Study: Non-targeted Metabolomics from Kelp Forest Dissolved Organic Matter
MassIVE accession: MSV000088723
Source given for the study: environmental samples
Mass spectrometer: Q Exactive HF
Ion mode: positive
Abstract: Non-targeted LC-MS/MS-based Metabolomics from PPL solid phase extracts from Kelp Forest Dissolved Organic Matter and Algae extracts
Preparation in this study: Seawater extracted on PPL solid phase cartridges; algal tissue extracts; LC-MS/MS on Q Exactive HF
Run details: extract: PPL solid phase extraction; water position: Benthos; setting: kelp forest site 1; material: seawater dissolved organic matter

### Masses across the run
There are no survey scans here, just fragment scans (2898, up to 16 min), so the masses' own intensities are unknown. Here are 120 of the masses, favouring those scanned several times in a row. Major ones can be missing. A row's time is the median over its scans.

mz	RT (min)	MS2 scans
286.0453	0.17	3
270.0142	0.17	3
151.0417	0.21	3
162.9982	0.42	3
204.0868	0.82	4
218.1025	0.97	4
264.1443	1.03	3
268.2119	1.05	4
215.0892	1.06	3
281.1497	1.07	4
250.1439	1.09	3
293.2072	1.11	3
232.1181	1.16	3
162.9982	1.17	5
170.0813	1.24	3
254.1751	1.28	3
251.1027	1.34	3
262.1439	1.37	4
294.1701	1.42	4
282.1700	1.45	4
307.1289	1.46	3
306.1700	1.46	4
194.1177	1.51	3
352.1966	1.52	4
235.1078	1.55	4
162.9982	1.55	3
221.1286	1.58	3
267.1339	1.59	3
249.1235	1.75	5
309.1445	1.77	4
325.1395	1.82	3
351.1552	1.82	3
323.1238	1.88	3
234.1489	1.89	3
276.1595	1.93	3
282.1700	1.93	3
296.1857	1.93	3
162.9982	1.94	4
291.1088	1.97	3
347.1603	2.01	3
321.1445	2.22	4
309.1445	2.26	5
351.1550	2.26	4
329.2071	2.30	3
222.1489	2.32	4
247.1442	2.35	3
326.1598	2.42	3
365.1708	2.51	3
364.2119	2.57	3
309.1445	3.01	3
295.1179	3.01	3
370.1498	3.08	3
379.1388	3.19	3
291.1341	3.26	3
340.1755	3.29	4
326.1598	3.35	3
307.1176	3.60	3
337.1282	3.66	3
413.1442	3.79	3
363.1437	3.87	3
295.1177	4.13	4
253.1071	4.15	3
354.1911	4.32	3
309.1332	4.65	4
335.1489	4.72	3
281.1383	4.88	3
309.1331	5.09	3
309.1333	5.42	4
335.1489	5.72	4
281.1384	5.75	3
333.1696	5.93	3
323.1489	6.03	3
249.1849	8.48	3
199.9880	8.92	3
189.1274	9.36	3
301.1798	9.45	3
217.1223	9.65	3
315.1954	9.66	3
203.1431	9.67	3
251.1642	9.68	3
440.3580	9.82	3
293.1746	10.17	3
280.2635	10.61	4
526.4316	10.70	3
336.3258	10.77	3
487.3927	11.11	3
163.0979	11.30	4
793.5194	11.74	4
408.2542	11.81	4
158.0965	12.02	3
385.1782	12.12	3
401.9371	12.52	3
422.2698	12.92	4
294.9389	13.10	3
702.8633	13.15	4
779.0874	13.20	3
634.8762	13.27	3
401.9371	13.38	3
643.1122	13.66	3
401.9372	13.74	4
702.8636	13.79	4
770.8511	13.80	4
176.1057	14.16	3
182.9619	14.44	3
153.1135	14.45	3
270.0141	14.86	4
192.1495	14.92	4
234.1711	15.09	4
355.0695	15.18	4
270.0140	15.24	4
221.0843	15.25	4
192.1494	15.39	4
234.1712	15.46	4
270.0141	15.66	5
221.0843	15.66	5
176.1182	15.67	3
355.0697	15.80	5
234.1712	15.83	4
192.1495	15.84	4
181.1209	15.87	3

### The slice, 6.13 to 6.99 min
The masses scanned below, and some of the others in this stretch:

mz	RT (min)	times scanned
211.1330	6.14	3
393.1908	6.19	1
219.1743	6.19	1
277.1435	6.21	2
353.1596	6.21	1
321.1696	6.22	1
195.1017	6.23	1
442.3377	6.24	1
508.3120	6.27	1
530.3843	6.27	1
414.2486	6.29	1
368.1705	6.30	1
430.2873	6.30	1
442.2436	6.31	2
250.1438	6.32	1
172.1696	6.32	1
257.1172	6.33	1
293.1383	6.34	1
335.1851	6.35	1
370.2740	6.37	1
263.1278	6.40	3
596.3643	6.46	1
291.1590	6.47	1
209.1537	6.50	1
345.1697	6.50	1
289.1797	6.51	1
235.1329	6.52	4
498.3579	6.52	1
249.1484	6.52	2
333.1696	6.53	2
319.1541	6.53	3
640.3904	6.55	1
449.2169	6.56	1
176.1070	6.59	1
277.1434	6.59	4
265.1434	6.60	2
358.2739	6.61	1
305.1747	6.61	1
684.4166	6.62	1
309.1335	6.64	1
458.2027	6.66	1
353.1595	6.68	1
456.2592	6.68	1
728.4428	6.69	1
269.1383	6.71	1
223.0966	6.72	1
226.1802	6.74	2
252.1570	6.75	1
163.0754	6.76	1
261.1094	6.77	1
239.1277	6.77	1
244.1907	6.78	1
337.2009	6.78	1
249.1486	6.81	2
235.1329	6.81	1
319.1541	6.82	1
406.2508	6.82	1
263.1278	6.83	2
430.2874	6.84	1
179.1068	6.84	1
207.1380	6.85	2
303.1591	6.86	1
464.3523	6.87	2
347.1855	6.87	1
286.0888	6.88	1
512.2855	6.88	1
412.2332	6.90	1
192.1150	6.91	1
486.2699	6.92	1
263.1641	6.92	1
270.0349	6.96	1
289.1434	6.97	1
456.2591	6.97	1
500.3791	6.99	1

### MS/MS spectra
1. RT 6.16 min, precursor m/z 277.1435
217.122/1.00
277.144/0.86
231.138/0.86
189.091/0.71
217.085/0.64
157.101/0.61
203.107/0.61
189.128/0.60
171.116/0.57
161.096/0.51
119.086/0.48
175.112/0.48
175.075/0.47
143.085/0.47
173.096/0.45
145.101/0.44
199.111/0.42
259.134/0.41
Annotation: Assigned ions: 231.138 C15H19O2+, 217.122 C14H17O2+, 189.091 C12H13O2+. Ion formula C16H21O4+; adduct and structure open. Confidence 1.00.

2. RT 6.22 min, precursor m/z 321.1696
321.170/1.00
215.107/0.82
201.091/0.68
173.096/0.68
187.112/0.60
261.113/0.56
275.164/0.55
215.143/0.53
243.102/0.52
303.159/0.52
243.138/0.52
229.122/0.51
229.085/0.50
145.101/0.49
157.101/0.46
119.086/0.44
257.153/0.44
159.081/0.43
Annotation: Ion formula C18H25O5+; adduct and structure open. Confidence 0.99.

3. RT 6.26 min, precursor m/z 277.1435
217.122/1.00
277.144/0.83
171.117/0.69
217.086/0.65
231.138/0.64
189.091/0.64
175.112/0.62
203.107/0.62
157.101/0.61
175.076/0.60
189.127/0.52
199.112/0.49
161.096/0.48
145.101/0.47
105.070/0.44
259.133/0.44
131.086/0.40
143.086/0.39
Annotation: Fragment formulas: 217.122 C14H17O2+, 171.117 C13H15+. Ion formula C16H21O4+; adduct and structure open. Confidence 1.00.

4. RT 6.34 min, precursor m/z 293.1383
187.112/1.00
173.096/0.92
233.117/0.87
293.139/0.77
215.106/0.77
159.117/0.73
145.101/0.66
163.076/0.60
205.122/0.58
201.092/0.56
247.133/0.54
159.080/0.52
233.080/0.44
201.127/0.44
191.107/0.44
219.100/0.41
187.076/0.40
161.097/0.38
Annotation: Ion formula C16H21O5+; adduct and structure open. Confidence 1.00.

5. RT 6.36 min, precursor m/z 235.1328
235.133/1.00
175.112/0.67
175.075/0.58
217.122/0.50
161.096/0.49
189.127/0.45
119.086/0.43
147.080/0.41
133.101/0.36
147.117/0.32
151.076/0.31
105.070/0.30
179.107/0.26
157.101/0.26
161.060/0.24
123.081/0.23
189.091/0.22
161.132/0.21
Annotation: Peaks explained: 217.122 C14H17O2+, 189.127 C13H17O+, 175.112 C12H15O+, 175.075 C11H11O2+, 161.096 C11H13O+, 119.086 C9H11+. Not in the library, but it fragments like Terrecyclic Acid (C=C1C(=O)CC2C3CCC(C(=O)O)C12CC3(C)C) offset by -14.0157 = -CH2. So [M+H]+ of C14H18O3. The formula is firmer than the structure.

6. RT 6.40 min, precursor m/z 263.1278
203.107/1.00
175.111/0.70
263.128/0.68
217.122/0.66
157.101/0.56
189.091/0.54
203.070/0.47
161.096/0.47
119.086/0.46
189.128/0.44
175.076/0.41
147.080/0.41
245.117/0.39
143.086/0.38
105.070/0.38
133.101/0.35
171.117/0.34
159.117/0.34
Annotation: Fragments: 203.107 C13H15O2+, 175.111 C12H15O+. Ion formula C15H19O4+; adduct and structure open. Confidence 1.00.

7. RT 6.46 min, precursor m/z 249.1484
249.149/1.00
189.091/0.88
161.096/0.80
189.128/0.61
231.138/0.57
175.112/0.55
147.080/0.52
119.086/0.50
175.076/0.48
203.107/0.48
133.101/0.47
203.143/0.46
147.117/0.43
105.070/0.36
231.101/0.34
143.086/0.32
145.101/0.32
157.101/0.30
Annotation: Ion C15H21O3+, likely [M+H]+ of C15H20O3; structure open. Confidence 0.84.

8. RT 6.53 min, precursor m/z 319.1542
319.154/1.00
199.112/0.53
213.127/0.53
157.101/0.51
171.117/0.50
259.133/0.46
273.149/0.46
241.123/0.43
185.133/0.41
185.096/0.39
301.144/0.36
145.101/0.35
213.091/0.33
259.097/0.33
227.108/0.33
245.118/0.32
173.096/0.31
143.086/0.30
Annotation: Peaks explained: 213.127 C15H17O+, 199.112 C14H15O+, 171.117 C13H15+, 157.101 C12H13+. Ion formula C18H23O5+; adduct and structure open. Confidence 1.00.

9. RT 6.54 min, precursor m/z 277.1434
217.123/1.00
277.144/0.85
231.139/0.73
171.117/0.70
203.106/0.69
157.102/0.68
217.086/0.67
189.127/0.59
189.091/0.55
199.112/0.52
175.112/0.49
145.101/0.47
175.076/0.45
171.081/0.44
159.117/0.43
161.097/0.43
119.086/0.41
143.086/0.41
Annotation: Ion formula C16H21O4+; adduct and structure open. Confidence 1.00.

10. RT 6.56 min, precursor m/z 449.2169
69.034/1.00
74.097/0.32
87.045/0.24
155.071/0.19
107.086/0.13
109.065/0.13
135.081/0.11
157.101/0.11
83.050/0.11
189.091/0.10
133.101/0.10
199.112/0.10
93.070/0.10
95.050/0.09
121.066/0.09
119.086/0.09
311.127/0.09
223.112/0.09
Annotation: Ion C24H33O8+, likely [M+H]+ of C24H32O8; structure open. Confidence 0.84.

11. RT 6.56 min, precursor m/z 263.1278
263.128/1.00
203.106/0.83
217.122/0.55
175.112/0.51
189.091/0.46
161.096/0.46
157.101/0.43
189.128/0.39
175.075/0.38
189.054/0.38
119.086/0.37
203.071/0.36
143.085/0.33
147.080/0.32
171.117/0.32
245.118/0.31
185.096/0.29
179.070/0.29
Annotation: Ion formula C15H19O4+; adduct and structure open. Confidence 1.00.

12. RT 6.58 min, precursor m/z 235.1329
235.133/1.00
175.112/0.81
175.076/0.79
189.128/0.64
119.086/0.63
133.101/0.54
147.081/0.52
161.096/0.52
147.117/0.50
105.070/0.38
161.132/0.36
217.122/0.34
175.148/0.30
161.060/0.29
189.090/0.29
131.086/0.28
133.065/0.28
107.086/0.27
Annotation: Fragment formulas: 175.112 C12H15O+, 175.076 C11H11O2+. Ion formula C14H19O3+; adduct and structure open. Confidence 1.00.

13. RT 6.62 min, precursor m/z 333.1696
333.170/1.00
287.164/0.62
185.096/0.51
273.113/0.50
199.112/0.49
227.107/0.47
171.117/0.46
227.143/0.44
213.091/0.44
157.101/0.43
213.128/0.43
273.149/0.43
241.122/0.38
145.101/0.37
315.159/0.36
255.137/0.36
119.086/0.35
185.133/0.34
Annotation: Ion formula C19H25O5+; adduct and structure open. Confidence 1.00.

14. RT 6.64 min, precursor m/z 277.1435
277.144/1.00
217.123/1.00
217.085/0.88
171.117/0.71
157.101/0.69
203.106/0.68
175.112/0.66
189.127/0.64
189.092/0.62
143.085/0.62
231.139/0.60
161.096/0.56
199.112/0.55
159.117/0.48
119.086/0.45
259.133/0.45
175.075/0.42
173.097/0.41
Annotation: Assigned product ions: 217.123 C14H17O2+, 175.112 C12H15O+, 171.117 C13H15+, 157.101 C12H13+. Ion formula C16H21O4+; adduct and structure open. Confidence 1.00.

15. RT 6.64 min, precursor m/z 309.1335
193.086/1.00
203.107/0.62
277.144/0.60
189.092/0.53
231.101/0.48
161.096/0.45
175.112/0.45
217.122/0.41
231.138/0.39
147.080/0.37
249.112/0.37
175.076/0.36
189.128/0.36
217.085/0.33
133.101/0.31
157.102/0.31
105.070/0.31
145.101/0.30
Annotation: Ion C16H21O6+, likely [M+H]+ of C16H20O6; structure open. Confidence 0.92.

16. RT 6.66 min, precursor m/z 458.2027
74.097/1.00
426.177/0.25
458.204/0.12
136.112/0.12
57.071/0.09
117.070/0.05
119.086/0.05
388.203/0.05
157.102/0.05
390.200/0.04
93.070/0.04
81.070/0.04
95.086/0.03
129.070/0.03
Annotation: Ranked ion formulas (unconfirmed): C21H32NO10+ 0.52. Under C21H32NO10+: peaks explained: 426.177 C20H28NO9+, 157.102 C12H13+, 119.086 C9H11+, 117.070 C9H9+, 57.071 C4H9+. Mass differences fit CH4O to 426.177.

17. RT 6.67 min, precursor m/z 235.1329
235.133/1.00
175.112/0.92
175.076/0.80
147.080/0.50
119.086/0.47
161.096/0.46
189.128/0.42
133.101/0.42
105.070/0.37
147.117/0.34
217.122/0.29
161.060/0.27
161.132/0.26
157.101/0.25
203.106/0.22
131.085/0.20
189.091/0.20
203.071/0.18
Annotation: Ion formula C14H19O3+; adduct and structure open. Confidence 1.00.

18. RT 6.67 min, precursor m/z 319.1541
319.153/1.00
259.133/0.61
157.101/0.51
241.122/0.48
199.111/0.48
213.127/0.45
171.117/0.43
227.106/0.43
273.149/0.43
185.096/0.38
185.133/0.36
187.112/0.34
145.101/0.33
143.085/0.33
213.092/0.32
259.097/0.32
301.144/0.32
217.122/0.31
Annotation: Ion C18H23O5+, likely [M+H]+ of C18H22O5; structure open. Confidence 0.84.

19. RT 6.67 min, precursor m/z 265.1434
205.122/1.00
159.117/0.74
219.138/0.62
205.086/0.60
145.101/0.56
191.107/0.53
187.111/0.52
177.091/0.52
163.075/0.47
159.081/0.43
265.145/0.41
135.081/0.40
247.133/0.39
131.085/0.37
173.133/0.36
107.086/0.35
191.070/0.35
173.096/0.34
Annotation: Peaks explained: 219.138 C14H19O2+, 205.122 C13H17O2+, 159.117 C12H15+. Ion formula C15H21O4+; adduct and structure open. Confidence 1.00.

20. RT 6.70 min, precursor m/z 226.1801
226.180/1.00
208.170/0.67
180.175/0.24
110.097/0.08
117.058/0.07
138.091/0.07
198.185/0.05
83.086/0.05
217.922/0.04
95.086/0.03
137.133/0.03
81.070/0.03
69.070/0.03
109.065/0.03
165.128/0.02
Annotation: Ion C13H24NO2+, likely [M+H]+ of C13H23NO2; structure open. Confidence 0.86.

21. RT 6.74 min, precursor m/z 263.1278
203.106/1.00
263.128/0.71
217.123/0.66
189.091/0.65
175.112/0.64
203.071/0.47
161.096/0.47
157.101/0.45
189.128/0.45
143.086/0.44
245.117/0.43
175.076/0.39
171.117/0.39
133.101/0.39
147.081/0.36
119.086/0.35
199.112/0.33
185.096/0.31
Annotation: Fragment formulas: 217.123 C14H17O2+, 203.106 C13H15O2+, 203.071 C12H11O3+, 189.091 C12H13O2+, 175.112 C12H15O+, 161.096 C11H13O+. Ion formula C15H19O4+; adduct and structure open. Confidence 1.00.

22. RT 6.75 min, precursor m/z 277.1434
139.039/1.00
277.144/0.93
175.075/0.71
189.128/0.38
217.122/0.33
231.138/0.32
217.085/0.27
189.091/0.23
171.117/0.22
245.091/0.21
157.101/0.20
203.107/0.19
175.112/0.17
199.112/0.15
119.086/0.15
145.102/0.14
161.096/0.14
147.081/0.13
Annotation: Fragments: 231.138 C15H19O2+, 189.128 C13H17O+, 189.091 C12H13O2+, 175.075 C11H11O2+, 171.117 C13H15+, 139.039 C7H7O3+. Ion formula C16H21O4+; adduct and structure open. Confidence 1.00.

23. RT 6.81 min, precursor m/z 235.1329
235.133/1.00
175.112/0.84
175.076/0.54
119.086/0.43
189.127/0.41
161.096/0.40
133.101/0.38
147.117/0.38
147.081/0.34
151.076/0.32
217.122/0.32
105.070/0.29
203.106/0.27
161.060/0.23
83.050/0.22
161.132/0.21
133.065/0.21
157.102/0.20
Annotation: Fragments: 189.127 C13H17O+, 175.112 C12H15O+, 175.076 C11H11O2+, 119.086 C9H11+. Ion formula C14H19O3+; adduct and structure open. Confidence 1.00.

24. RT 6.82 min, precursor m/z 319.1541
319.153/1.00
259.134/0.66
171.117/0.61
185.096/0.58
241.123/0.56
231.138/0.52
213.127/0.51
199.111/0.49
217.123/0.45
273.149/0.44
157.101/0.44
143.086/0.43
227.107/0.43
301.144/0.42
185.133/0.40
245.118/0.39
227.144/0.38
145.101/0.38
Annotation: Ion formula C18H23O5+; adduct and structure open. Confidence 1.00.

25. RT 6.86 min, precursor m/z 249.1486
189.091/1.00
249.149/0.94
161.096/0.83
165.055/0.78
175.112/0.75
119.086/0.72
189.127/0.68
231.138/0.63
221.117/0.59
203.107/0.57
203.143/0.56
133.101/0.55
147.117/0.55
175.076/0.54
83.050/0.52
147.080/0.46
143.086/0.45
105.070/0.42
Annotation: Ion C15H21O3+, likely [M+H]+ of C15H20O3; structure open. Confidence 0.77.

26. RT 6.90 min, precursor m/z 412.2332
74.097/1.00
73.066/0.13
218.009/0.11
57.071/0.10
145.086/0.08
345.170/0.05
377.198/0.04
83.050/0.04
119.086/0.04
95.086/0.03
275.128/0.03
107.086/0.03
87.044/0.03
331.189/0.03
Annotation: Best ion formula, uncertain: C21H34NO7+. Confidence 0.66.

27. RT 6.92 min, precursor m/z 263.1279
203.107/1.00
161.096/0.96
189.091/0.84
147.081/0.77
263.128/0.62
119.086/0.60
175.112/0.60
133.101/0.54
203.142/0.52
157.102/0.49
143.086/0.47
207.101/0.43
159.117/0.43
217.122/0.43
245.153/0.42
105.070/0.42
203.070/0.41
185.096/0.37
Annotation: Ion formula C15H19O4+; adduct and structure open. Confidence 1.00.

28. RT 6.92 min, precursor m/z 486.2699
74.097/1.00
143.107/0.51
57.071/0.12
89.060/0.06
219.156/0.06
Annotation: Fragments with one fitting formula: 143.107 C8H15O2+, 89.060 C4H9O2+, 74.097 C4H12N+.

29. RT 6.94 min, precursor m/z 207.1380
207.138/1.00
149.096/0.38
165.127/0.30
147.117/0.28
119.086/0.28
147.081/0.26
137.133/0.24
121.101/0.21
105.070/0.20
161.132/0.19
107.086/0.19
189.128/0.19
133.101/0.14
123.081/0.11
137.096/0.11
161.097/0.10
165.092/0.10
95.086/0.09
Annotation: Ion C13H19O2+, likely [M+H]+ of C13H18O2; structure open. Confidence 0.76.
Possible structures for C13H18O2 [M+H]+ (probability): 4-Oxo-b-ionone, CC(=O)C=CC1=C(C)C(=O)CCC1(C)C (0.07); CC1=CCC2(O1)C(C)=CC(=O)CC2(C)C (0.06); 3,5,5-trimethyl-4-[(E)-3-oxobut-1-enyl]cyclohex-3-en-1-one, CC(=O)C=CC1=C(C)CC(=O)CC1(C)C (0.05); none of these (0.82)

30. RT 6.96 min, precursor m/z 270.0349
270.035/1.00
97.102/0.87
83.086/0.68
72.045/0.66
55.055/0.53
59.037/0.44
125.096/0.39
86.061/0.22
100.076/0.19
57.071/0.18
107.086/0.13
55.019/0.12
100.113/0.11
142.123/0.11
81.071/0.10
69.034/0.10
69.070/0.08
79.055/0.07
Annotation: Fragments with one fitting formula: 72.045 C3H6NO+, 69.070 C5H9+, 69.034 C4H5O+.

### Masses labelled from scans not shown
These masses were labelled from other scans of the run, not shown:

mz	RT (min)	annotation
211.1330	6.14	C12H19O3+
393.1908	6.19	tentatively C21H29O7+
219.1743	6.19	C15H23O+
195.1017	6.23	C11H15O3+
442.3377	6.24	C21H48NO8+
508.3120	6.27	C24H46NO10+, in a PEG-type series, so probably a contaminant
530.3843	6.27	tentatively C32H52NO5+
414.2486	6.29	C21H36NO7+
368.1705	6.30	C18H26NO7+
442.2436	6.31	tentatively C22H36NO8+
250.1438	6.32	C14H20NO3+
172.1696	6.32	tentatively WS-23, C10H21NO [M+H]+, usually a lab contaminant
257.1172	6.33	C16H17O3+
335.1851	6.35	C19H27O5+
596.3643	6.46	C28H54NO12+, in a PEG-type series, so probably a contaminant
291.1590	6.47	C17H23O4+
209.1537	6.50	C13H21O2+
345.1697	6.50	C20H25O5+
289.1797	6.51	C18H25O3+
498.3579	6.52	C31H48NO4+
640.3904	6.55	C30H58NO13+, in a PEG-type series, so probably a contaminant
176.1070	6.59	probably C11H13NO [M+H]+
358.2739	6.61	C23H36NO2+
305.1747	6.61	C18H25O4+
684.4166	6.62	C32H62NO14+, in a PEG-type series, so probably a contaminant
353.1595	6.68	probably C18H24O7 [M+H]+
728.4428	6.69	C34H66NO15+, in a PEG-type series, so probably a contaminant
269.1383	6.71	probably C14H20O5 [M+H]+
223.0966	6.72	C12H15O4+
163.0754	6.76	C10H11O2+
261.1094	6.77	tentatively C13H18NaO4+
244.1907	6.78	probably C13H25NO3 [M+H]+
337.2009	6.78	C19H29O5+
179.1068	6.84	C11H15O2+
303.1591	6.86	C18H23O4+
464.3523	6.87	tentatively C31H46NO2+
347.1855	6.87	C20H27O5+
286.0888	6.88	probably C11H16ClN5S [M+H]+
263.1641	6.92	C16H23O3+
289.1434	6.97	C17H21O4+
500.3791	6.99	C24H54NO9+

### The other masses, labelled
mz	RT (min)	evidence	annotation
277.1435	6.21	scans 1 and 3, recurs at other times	C16H21O4+ (perhaps background, or a peak's tail)
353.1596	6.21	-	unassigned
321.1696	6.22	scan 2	C18H25O5+
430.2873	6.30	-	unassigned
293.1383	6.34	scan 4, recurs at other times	C16H21O5+ (perhaps background, or a peak's tail)
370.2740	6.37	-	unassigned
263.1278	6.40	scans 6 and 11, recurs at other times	C15H19O4+ (perhaps background, or a peak's tail)
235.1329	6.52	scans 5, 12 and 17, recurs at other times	probably C14H18O3 [M+H]+ (perhaps background, or a peak's tail)
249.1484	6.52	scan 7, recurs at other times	probably C15H20O3 [M+H]+ (perhaps background, or a peak's tail)
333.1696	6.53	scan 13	C19H25O5+
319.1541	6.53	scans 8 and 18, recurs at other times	probably C18H22O5 [M+H]+ (perhaps background, or a peak's tail)
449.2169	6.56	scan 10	probably C24H32O8 [M+H]+
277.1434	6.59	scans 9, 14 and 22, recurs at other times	C16H21O4+ (perhaps background, or a peak's tail)
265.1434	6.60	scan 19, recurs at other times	C15H21O4+ (perhaps background, or a peak's tail)
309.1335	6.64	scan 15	probably C16H20O6 [M+H]+
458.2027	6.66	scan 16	unassigned
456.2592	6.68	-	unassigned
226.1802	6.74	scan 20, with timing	probably [M+H-H2O]+ of the molecule that gives 244.1907 (C13H25NO3)
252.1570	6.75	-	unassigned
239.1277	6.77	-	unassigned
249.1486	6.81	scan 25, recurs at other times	probably C15H20O3 [M+H]+ (perhaps background, or a peak's tail)
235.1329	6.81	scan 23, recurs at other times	C14H19O3+ (perhaps background, or a peak's tail)
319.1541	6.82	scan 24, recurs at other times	C18H23O5+ (perhaps background, or a peak's tail)
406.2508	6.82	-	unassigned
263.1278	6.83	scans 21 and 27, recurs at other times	C15H19O4+ (perhaps background, or a peak's tail)
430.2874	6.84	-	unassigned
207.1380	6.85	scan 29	probably C13H18O2 [M+H]+
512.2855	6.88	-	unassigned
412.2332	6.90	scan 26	tentatively C21H34NO7+
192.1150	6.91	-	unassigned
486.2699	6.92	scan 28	unassigned
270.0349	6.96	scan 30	unassigned
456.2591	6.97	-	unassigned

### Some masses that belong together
- At 6.78 min, 2 masses probably come from one molecule, C13H25NO3: 244.1907 [M+H]+ and 226.1802 [M+H-H2O]+.